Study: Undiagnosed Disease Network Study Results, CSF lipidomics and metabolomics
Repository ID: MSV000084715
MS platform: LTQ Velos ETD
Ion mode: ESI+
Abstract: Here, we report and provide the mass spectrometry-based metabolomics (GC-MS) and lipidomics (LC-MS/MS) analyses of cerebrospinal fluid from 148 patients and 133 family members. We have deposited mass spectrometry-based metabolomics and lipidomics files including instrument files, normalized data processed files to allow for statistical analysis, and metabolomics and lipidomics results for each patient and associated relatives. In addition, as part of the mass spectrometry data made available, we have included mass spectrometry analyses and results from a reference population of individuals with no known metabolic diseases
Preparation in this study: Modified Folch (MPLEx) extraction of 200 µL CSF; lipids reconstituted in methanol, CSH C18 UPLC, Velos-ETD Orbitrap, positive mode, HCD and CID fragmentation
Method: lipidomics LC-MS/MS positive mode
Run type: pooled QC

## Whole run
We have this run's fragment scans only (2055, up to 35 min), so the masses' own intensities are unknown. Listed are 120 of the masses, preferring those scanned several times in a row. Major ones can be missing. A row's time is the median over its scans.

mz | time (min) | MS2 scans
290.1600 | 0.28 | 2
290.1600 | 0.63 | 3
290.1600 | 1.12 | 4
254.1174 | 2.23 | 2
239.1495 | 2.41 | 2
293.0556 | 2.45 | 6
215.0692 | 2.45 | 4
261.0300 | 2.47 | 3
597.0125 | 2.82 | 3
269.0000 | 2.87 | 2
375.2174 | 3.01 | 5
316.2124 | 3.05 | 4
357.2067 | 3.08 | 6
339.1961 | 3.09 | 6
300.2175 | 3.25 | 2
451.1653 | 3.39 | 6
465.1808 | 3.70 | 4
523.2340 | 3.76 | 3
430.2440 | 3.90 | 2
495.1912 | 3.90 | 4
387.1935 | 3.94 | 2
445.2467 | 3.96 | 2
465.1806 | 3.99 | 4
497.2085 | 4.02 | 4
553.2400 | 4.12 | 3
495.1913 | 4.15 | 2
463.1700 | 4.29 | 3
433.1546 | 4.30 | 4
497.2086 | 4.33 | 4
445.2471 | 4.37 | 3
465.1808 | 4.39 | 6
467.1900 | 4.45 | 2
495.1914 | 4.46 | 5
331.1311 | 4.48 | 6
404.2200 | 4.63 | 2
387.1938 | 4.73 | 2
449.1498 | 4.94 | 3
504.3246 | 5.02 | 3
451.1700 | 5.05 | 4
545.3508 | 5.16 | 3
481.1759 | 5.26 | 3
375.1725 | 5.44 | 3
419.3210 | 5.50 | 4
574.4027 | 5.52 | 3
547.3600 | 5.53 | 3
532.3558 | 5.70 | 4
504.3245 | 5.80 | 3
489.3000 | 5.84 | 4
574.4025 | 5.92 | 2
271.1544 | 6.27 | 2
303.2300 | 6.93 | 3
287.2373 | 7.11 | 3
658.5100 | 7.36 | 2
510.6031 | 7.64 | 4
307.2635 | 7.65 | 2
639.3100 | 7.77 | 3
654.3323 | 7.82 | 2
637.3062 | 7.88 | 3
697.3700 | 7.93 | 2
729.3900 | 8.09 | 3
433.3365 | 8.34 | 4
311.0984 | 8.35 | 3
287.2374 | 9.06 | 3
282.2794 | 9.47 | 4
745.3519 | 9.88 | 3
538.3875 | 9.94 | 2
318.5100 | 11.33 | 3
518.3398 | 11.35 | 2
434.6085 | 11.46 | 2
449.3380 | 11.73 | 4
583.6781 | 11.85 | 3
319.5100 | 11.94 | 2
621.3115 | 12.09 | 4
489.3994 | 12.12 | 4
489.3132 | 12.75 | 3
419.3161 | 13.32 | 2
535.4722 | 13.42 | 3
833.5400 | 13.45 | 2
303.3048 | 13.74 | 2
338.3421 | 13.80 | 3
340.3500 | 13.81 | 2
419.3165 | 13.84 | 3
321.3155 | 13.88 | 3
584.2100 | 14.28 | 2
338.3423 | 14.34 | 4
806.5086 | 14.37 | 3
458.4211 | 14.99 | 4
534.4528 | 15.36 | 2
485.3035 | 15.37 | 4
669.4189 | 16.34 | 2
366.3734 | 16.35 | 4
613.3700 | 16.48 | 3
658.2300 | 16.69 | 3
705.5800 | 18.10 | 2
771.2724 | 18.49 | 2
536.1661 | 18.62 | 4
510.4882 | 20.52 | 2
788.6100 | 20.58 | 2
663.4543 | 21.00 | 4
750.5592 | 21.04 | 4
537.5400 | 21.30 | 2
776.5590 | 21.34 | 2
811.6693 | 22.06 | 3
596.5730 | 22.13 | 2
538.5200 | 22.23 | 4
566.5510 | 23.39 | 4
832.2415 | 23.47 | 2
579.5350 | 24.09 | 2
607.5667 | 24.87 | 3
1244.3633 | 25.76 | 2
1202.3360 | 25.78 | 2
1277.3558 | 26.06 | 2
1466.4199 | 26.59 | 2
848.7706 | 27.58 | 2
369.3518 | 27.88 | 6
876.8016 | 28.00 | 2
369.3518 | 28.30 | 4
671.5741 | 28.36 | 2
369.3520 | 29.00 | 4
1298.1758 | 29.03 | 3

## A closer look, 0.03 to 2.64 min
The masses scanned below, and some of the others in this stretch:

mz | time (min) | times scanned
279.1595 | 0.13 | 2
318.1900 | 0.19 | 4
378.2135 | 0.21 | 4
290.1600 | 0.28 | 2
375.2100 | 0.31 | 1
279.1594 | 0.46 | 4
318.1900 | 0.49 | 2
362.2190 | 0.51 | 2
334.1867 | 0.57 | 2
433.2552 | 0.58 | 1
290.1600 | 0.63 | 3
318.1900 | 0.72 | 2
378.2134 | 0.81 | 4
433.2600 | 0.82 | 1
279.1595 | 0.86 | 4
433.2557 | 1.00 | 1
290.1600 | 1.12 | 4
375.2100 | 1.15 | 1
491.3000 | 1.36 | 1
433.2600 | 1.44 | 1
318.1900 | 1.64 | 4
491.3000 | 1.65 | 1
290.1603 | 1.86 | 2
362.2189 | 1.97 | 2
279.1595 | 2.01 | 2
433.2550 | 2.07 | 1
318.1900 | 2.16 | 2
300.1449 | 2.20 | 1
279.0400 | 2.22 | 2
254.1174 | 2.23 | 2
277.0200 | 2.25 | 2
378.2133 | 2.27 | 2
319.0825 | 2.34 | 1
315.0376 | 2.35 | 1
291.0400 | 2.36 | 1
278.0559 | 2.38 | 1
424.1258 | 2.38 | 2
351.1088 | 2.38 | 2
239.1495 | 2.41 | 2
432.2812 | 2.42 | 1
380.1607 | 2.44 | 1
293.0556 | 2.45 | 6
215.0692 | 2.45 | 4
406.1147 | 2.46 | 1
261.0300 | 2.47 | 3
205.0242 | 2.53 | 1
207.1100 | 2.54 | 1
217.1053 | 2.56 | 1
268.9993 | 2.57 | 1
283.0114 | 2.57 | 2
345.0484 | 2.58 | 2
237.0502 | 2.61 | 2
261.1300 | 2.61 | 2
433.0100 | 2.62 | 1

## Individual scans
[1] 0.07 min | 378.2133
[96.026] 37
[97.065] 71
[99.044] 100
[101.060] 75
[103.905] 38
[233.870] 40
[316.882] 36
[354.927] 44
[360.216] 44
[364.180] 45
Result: Ion formula probably C17H32NO8+. A better scan would help confirm this.

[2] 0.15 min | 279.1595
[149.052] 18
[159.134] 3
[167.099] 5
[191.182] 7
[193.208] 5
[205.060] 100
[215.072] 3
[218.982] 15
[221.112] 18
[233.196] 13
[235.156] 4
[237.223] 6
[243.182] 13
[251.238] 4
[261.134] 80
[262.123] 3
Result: Composition C16H23O4+; not identified further. A better scan would help confirm this. Much of the strong signal is not assigned to this ion.

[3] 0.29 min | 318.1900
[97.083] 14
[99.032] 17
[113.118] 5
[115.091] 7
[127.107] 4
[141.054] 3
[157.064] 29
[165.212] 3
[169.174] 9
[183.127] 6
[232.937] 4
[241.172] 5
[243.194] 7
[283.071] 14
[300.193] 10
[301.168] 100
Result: Composition C15H28NO6+; not identified further. A better scan would help confirm this. Much of the strong signal is not assigned to this ion.

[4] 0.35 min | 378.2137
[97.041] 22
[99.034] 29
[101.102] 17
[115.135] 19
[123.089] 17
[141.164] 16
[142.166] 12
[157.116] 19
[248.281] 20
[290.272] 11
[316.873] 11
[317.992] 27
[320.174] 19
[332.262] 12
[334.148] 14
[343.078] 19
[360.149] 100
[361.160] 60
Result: Small ions: 141.164 C10H21+.

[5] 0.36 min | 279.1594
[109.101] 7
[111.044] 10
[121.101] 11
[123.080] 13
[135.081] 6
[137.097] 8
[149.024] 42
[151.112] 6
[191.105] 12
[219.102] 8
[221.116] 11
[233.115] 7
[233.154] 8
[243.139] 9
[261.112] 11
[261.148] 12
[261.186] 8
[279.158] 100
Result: Likely formula C16H22O4 ([M+H]+, ion C16H23O4+). (p = 0.84).
Annotated peaks: 279.158: precursor | 261.148: C16H21O3+ loss of H2O | 243.139: C16H19O2+ loss of 2 H2O | 233.154: C15H21O2+ loss of CH2O2 | 219.102: C13H15O3+ loss of C3H8O | 151.112: C10H15O+ loss of C6H8O3 | 149.024: C8H5O3+ loss of C8H18O | 137.097: C9H13O+ loss of C7H10O3 | 135.081: C9H11O+ loss of C7H12O3 | 123.080: C8H11O+ loss of C8H12O3 | 121.101: C9H13+ loss of C7H10O4 | 111.044: C6H7O2+ loss of C10H16O2 | 109.101: C8H13+ loss of C8H10O4

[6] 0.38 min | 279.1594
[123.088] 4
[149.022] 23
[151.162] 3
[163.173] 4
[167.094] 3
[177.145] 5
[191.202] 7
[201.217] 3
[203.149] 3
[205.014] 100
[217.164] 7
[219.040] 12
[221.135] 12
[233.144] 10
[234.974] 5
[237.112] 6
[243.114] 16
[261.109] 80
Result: Composition C16H23O4+; not identified further. A better scan would help confirm this. Much of the strong signal is not assigned to this ion.

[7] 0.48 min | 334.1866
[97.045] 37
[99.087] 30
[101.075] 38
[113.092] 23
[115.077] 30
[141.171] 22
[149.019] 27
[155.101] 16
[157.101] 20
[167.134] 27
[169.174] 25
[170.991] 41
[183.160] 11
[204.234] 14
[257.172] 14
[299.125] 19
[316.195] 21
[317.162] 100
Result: No confident match or formula.

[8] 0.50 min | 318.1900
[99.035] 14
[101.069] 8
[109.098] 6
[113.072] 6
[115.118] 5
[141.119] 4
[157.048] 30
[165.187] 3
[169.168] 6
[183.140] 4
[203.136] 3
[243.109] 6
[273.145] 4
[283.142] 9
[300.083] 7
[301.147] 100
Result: Composition C15H28NO6+; not identified further. A better scan would help confirm this. Much of the strong signal is not assigned to this ion.

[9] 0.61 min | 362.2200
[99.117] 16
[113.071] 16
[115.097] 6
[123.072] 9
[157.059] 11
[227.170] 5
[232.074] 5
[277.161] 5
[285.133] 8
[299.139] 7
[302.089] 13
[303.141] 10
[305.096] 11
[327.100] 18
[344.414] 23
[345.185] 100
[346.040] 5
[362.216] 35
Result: Small ions: 113.071 C5H9N2O+, 99.117 C7H15+.

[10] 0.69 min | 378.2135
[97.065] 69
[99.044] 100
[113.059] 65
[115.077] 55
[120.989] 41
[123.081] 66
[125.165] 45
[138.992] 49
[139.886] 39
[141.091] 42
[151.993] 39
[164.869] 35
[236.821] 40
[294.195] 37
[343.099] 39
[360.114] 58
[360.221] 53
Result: Ion formula probably C17H32NO8+. A better scan would help confirm this.

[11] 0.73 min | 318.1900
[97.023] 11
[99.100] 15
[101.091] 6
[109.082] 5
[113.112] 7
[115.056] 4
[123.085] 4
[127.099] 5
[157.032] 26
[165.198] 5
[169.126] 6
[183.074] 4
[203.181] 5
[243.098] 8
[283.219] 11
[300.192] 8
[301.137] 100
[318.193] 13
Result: Composition C15H28NO6+; not identified further. A better scan would help confirm this. Much of the strong signal is not assigned to this ion.

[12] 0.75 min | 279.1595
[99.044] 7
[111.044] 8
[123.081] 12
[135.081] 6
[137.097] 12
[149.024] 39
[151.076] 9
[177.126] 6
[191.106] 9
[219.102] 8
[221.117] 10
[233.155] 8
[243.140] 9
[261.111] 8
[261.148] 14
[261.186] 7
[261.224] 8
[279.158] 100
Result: Likely formula C16H22O4 ([M+H]+, ion C16H23O4+). (p = 0.86).
Annotated peaks: 279.158: precursor | 233.155: C15H21O2+ loss of CH2O2 | 219.102: C13H15O3+ loss of C3H8O | 191.106: C12H15O2+ loss of C4H8O2 | 151.076: C9H11O2+ loss of C7H12O2 | 149.024: C8H5O3+ loss of C8H18O | 137.097: C9H13O+ loss of C7H10O3 | 135.081: C9H11O+ loss of C7H12O3 | 123.081: C8H11O+ loss of C8H12O3 | 111.044: C6H7O2+ loss of C10H16O2 | 99.044: C5H7O2+ loss of C11H16O2

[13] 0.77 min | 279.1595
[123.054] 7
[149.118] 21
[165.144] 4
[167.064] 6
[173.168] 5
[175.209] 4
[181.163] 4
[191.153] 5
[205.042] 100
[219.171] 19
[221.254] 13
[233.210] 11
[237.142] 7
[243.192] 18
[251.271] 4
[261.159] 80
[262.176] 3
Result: Composition C16H23O4+; not identified further. A better scan would help confirm this. Much of the strong signal is not assigned to this ion.

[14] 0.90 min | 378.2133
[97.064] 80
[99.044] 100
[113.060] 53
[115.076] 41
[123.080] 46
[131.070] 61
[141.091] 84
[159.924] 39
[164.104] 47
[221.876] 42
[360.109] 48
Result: Likely formula C17H28O8 ([M+NH4]+, ion C17H32NO8+). A better scan would help confirm this. (p = 0.84).
Annotated peaks: 141.091: C8H13O2+ | 131.070: C6H11O3+ | 123.080: C8H11O+ | 115.076: C6H11O2+ | 113.060: C6H9O2+ | 99.044: C5H7O2+ | 97.064: C6H9O+
Possible structures for C17H28O8 [M+NH4]+ (probability): 0.30 C(OCC(COCC1CO1)(COCC1CO1)COCC1CO1)C1CO1 | 0.04 CCC(=O)OCC(COC(=O)CC)(COC(=O)CC)COC(=O)CC | 0.66 not listed

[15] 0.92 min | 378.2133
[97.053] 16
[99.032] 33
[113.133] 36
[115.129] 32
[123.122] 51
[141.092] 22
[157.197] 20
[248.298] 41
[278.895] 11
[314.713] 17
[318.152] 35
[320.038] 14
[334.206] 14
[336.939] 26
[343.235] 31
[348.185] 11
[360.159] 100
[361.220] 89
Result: Ion formula probably C17H32NO8+. A better scan would help confirm this. Much of the strong signal is not assigned to this ion.

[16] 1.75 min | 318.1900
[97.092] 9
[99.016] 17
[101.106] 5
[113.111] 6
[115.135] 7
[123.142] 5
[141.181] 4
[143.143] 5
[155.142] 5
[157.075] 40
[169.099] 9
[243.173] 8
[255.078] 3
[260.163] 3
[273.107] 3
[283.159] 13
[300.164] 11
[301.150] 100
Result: Composition C15H28NO6+; not identified further. A better scan would help confirm this.

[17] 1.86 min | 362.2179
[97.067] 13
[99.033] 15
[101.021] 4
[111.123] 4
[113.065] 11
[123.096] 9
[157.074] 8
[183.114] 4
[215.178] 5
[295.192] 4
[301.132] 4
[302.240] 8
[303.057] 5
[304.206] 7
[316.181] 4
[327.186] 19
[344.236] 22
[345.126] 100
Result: Composition C17H32NO7+; not identified further. A better scan would help confirm this. Much of the strong signal is not assigned to this ion.

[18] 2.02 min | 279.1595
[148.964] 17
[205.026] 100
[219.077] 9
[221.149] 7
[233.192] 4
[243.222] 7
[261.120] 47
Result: Ion formula probably C16H23O4+. A better scan would help confirm this. Much of the strong signal is not assigned to this ion.

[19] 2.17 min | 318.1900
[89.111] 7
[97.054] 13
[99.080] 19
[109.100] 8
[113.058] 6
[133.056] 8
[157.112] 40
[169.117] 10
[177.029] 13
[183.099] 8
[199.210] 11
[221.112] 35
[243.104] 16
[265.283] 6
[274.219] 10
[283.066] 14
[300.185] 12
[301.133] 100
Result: Composition C15H28NO6+; not identified further. A better scan would help confirm this. Much of the strong signal is not assigned to this ion.

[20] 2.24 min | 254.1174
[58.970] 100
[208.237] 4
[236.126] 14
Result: Ion formula probably C16H16NO2+. A better scan would help confirm this. Much of the strong signal is not assigned to this ion.

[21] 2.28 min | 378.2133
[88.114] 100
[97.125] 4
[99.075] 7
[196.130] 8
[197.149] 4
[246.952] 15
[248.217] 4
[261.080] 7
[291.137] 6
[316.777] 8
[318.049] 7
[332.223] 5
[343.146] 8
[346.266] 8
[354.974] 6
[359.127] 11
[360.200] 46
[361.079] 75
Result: Ion formula probably C17H32NO8+. A better scan would help confirm this. Much of the strong signal is not assigned to this ion.

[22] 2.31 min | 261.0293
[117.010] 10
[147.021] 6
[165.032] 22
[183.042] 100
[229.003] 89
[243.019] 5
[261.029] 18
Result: Likely metal adduct ion. (p = 0.72)

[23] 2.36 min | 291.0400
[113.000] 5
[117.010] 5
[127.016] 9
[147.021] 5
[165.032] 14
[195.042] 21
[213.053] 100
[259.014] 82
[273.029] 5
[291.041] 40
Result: Likely metal adduct ion. (p = 0.50)

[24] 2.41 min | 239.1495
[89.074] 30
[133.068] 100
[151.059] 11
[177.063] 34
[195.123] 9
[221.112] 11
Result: Composition C10H23O6+; not identified further. A better scan would help confirm this. Much of the strong signal is not assigned to this ion.

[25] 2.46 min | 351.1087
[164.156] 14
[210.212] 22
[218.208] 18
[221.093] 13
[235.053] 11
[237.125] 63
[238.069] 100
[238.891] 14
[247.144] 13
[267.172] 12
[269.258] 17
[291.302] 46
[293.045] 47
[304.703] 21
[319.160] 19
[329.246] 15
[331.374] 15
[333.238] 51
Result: Not annotated.

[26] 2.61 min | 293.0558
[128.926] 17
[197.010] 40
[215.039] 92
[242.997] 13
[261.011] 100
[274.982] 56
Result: Ion formula probably C7H19O8P2+. Another ion of the same compound would help confirm this. Much of the strong signal is not assigned to this ion.

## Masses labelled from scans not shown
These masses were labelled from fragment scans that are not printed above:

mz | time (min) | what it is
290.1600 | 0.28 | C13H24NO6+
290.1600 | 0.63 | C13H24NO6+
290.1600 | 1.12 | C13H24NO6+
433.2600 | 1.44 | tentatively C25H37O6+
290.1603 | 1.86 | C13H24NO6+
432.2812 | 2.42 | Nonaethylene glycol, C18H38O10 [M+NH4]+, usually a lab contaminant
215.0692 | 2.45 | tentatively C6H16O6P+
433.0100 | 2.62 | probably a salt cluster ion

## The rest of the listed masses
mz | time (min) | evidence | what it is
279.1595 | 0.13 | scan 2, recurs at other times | probably C16H23O4+ (the spectrum may be mixed) (perhaps background, or a peak's tail)
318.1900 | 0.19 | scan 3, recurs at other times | probably C15H28NO6+ (the spectrum may be mixed) (perhaps background, or a peak's tail)
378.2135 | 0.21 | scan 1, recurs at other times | tentatively C17H32NO8+ (perhaps background, or a peak's tail)
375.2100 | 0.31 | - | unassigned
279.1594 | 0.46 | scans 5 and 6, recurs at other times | probably C16H22O4 [M+H]+ (perhaps background, or a peak's tail)
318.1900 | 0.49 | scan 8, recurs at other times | probably C15H28NO6+ (the spectrum may be mixed) (perhaps background, or a peak's tail)
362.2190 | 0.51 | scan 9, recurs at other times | unassigned (perhaps background, or a peak's tail)
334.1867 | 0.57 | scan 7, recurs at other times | unassigned (perhaps background, or a peak's tail)
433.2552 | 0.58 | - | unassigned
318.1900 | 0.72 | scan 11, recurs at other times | probably C15H28NO6+ (the spectrum may be mixed) (perhaps background, or a peak's tail)
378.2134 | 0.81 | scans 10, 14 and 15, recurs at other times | probably C17H28O8 [M+NH4]+ (perhaps background, or a peak's tail)
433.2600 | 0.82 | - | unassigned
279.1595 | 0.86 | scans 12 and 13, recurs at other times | probably C16H22O4 [M+H]+ (perhaps background, or a peak's tail)
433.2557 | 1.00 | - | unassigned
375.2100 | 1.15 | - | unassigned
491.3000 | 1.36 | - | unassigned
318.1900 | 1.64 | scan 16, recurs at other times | probably C15H28NO6+ (perhaps background, or a peak's tail)
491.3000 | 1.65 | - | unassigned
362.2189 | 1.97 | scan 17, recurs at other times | probably C17H32NO7+ (the spectrum may be mixed) (perhaps background, or a peak's tail)
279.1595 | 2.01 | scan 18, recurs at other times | tentatively C16H23O4+ (the spectrum may be mixed) (perhaps background, or a peak's tail)
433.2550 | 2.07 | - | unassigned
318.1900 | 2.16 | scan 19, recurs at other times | probably C15H28NO6+ (the spectrum may be mixed) (perhaps background, or a peak's tail)
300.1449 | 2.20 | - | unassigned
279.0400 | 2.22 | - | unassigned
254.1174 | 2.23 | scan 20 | tentatively C16H16NO2+ (the spectrum may be mixed)
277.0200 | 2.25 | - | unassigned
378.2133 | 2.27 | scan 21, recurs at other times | tentatively C17H32NO8+ (the spectrum may be mixed) (perhaps background, or a peak's tail)
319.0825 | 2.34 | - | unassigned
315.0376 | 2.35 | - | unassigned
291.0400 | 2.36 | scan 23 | probably a metal adduct ion
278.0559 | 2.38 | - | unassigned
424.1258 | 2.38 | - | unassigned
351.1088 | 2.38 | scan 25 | unassigned
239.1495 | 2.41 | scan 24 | probably C10H23O6+ (the spectrum may be mixed)
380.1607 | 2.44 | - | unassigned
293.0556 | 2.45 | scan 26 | tentatively C7H19O8P2+ (the spectrum may be mixed)
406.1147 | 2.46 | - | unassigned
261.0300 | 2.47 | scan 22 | probably a metal adduct ion
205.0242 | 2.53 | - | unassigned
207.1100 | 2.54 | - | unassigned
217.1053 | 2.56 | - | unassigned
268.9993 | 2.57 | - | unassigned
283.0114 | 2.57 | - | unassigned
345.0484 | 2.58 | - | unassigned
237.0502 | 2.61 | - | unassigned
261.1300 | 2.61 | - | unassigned